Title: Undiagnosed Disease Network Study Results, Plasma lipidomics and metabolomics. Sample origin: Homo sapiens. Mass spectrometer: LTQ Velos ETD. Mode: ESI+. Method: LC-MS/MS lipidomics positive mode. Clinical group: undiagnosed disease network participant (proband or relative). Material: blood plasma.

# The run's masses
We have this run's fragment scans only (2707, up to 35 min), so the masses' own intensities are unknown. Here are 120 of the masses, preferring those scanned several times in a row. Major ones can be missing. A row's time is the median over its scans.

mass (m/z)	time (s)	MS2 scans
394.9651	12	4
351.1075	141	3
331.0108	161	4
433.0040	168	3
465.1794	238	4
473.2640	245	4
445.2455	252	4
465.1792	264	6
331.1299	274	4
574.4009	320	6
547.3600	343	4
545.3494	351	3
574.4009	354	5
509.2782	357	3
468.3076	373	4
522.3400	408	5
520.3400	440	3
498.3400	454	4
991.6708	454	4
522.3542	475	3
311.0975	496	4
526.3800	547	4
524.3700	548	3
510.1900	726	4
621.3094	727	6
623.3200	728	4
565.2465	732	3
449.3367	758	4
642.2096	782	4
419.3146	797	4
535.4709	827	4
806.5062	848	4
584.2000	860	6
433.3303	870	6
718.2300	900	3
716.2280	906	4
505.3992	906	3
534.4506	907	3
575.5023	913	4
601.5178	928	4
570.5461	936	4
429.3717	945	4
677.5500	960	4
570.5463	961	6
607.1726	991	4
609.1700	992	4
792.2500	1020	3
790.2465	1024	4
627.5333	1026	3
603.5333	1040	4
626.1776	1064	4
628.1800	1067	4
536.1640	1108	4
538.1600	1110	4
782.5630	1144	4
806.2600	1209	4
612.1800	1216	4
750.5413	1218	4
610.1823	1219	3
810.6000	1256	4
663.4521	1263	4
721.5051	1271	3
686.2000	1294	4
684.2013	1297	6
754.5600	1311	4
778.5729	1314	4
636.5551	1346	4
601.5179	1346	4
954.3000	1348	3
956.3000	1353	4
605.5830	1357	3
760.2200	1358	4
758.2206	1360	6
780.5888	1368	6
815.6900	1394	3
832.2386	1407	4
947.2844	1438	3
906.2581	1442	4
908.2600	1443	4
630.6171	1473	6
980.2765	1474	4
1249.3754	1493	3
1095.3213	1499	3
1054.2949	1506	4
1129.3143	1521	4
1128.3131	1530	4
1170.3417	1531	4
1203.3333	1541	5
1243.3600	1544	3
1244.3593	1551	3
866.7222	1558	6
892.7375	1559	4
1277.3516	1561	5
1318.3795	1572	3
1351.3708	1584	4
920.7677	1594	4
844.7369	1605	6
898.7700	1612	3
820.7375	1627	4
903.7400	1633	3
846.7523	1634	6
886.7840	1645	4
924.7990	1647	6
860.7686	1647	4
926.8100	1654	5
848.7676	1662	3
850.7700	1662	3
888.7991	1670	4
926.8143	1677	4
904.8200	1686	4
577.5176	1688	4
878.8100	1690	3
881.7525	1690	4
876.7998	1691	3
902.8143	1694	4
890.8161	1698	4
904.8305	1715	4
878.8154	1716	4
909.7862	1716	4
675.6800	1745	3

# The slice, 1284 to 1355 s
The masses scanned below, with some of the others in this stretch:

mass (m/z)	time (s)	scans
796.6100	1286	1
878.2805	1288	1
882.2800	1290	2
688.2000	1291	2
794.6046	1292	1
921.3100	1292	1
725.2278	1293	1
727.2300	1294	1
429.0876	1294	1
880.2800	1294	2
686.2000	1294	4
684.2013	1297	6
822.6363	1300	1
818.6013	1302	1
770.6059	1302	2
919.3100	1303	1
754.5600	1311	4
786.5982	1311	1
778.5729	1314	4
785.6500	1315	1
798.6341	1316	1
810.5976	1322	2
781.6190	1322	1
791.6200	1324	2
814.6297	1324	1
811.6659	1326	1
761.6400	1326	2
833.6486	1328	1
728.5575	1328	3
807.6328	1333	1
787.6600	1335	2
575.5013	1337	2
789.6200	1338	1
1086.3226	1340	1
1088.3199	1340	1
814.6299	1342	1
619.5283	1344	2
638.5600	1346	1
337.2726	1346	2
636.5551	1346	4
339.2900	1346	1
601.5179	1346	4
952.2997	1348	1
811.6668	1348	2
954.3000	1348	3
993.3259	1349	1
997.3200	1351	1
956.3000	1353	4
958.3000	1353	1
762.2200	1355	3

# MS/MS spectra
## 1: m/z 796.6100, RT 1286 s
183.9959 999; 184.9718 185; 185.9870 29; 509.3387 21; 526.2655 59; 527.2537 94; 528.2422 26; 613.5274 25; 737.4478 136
Best ion formula, uncertain: C46H85NO7P+. What was isolated is the M+2 isotope of that ion.

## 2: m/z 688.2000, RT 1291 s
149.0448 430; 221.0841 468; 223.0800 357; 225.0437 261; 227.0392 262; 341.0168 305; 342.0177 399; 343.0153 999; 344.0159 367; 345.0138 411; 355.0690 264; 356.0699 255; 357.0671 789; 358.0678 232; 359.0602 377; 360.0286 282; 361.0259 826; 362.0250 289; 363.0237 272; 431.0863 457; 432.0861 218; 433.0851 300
Low-mass fragments fit 149.0448 C5H9O5+.

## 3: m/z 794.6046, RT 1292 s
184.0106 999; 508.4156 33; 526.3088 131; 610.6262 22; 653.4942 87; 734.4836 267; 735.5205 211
Best ion formula, uncertain: C46H85NO7P+. Some main peaks are unassigned, so the spectrum may be mixed.

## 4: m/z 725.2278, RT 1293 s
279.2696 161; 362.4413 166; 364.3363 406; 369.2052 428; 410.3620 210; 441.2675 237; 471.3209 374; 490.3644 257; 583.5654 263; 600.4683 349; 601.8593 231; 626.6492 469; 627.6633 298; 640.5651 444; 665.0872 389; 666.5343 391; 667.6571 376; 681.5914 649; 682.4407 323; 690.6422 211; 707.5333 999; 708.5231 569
Best ion formula, uncertain: C33H41O18+. Some main peaks are unassigned, so the spectrum may be mixed.

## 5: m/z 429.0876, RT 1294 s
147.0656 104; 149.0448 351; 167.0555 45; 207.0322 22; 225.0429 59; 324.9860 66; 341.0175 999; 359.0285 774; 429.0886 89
Reads as siloxane background ion.

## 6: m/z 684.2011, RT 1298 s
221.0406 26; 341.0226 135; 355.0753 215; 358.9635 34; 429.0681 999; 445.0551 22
Reads as siloxane background ion. This scan alone may not settle the call.

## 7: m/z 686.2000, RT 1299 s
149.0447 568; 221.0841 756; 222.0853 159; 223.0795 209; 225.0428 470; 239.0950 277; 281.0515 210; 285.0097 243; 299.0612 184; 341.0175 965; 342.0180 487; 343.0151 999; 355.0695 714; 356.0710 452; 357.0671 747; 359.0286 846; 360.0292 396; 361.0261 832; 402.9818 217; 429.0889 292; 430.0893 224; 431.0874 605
Low-mass fragments fit 149.0447 C5H9O5+.

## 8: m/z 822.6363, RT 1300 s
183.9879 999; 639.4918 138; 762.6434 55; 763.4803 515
Best ion formula, uncertain: C48H89NO7P+. This scan alone may not settle the call.

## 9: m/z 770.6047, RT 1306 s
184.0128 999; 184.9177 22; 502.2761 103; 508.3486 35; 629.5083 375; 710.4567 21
Best ion formula, uncertain: C44H85NO7P+. Class: Glycerophospholipids. This scan alone may not settle the call.

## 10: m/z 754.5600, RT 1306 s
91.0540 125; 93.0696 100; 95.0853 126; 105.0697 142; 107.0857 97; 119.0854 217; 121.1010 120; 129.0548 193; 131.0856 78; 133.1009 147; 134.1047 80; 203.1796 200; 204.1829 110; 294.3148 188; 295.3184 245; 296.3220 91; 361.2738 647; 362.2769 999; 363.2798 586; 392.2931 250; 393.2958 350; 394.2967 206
Low-mass fragments fit 133.1009 C10H13+, 131.0856 C10H11+, 129.0548 C6H9O3+, 121.1010 C9H13+, 119.0854 C9H11+, 107.0857 C8H11+, 105.0697 C8H9+, 95.0853 C7H11+, 93.0696 C7H9+, 91.0540 C7H7+.

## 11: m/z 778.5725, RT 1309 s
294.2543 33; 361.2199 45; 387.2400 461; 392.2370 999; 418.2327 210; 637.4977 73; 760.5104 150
Best ion formula, uncertain: C45H81NO7P+. This scan alone may not settle the call.
Peak assignments: 387.2400 C23H33NO4+• | 392.2370 C29H30N+

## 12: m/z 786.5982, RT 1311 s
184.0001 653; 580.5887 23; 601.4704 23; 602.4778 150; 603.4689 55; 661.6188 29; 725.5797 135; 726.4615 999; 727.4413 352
Best ion formula, uncertain: C44H85NO8P+. Some main peaks are unassigned, so the spectrum may be mixed.

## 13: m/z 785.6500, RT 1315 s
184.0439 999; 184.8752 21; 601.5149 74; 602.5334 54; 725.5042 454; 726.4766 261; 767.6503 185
Probably SM 40:2;O2, C45H89N2O6P, as [M+H]+.

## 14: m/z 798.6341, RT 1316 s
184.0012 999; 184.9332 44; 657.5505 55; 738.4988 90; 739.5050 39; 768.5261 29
Probably PC 38:1, C46H90NO8P, as [M+H-H2O]+.
Peak assignments: 184.0012 C3H7NO6P+

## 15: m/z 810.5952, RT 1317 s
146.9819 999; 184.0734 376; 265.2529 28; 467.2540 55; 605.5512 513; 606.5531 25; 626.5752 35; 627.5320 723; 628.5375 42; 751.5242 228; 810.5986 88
The ion is C44H86NNaO8P+. This scan alone may not settle the call.
Peak assignments: 146.9819 C2H5NaO4P+ | 467.2540 C23H41NaO6P+ | 605.5512 C39H73O4+ | 627.5320 C39H72NaO4+ | 751.5242 C41H77NaO8P+ (loss of C3H9N) | 810.5986 precursor

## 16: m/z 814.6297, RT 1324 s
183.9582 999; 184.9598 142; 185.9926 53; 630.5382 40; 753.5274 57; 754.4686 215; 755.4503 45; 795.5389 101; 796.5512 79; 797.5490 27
Best ion formula, uncertain: C46H89NO8P+. This scan alone may not settle the call. Some main peaks are unassigned, so the spectrum may be mixed.

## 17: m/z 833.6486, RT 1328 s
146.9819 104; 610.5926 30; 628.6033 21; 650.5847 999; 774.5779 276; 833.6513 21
Probably SM 42:3;O2, C47H91N2O6P, as [M+Na]+.
Peak assignments: 146.9819 C2H5NaO4P+ | 774.5779 C44H82NNaO6P+ (loss of C3H9N) | 833.6513 precursor

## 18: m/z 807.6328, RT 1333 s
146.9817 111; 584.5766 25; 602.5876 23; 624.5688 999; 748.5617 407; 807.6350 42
Tentatively the lipid SM 40:2;O2 (C45H89N2O6P, [M+Na]+).
Peak assignments: 146.9817 C2H5NaO4P+ | 624.5688 C40H75NNaO2+ | 748.5617 C42H80NNaO6P+ (loss of C3H9N) | 807.6350 precursor

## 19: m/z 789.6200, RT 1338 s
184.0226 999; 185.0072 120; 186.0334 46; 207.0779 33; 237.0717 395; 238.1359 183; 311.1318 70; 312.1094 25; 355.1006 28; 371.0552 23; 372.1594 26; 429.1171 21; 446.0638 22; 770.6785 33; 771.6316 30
Best ion formula, uncertain: C44H87NO8P+. What was isolated is the M+1 isotope of that ion.

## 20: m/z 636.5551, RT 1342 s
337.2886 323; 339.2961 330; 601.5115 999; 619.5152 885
Best ion formula, uncertain: C39H74NO5+.

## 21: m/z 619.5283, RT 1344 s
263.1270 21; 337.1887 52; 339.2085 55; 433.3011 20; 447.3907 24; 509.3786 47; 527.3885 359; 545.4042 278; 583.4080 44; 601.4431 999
The ion is C39H71O5+. This scan alone may not settle the call. Some main peaks are unassigned, so the spectrum may be mixed.

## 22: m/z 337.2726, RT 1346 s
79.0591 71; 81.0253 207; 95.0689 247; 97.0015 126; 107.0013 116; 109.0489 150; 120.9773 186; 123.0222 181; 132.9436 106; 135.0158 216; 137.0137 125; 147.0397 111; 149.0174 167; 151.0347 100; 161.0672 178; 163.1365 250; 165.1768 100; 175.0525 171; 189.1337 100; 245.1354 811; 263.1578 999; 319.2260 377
The ion is C21H37O3+. This scan alone may not settle the call. Some main peaks are unassigned, so the spectrum may be mixed.

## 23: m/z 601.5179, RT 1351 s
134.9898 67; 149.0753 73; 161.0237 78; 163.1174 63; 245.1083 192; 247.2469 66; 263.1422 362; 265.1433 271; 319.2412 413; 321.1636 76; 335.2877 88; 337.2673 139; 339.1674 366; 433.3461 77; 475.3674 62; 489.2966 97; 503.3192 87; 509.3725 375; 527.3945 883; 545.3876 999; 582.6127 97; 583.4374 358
Best ion formula, uncertain: C39H69O4+. Some main peaks are unassigned, so the spectrum may be mixed.

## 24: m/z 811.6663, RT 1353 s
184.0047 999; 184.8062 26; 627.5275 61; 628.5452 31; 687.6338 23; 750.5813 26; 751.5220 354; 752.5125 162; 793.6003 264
Best ion formula, uncertain: C47H92N2O6P+. This scan alone may not settle the call.

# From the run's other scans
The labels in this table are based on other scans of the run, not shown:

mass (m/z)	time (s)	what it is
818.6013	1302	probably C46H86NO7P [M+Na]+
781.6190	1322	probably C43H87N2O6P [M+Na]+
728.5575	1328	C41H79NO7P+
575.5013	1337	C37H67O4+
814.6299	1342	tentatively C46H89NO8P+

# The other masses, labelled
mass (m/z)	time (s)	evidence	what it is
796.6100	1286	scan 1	perhaps an isotope peak of C46H85NO7P+
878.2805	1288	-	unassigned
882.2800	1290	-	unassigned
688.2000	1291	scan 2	unassigned
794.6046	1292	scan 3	tentatively C46H85NO7P+ (the spectrum may be mixed)
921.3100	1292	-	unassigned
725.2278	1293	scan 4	tentatively C33H41O18+ (the spectrum may be mixed)
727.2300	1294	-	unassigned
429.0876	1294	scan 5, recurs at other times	probably a siloxane background ion (perhaps background, or a peak's tail)
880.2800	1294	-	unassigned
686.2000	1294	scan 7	unassigned
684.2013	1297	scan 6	probably a siloxane background ion
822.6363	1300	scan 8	tentatively C48H89NO7P+
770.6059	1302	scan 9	tentatively C44H85NO7P+
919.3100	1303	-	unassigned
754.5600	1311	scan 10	unassigned
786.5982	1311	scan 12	tentatively C44H85NO8P+ (the spectrum may be mixed)
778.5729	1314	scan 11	tentatively C45H81NO7P+
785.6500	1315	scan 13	likely SM 40:2;O2, C45H89N2O6P [M+H]+
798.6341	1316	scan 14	likely PC 38:1, C46H90NO8P [M+H-H2O]+
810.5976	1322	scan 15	probably C44H86NNaO8P+
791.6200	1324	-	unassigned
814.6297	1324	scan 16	tentatively C46H89NO8P+ (the spectrum may be mixed)
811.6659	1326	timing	probably [M+H]+ of the molecule that gives 833.6486 (likely SM 42:3;O2)
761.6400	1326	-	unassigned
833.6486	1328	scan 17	likely SM 42:3;O2, C47H91N2O6P [M+Na]+
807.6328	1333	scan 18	tentatively SM 40:2;O2, C45H89N2O6P [M+Na]+
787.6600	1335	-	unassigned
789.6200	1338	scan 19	perhaps an isotope peak of C44H87NO8P+
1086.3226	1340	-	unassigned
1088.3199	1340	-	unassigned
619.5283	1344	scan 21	probably C39H71O5+ (the spectrum may be mixed)
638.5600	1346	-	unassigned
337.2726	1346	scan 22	probably C21H37O3+ (the spectrum may be mixed)
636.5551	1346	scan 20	tentatively C39H74NO5+
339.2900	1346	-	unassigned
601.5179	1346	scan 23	tentatively C39H69O4+ (the spectrum may be mixed)
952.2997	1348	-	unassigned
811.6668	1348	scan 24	tentatively C47H92N2O6P+
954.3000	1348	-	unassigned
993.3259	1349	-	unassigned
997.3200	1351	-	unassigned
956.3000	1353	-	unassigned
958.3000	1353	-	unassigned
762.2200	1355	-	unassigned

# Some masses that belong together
- At 1328 s, 2 masses probably come from one molecule, likely SM 42:3;O2 (C47H91N2O6P): 833.6486 [M+Na]+ and 811.6659 [M+H]+.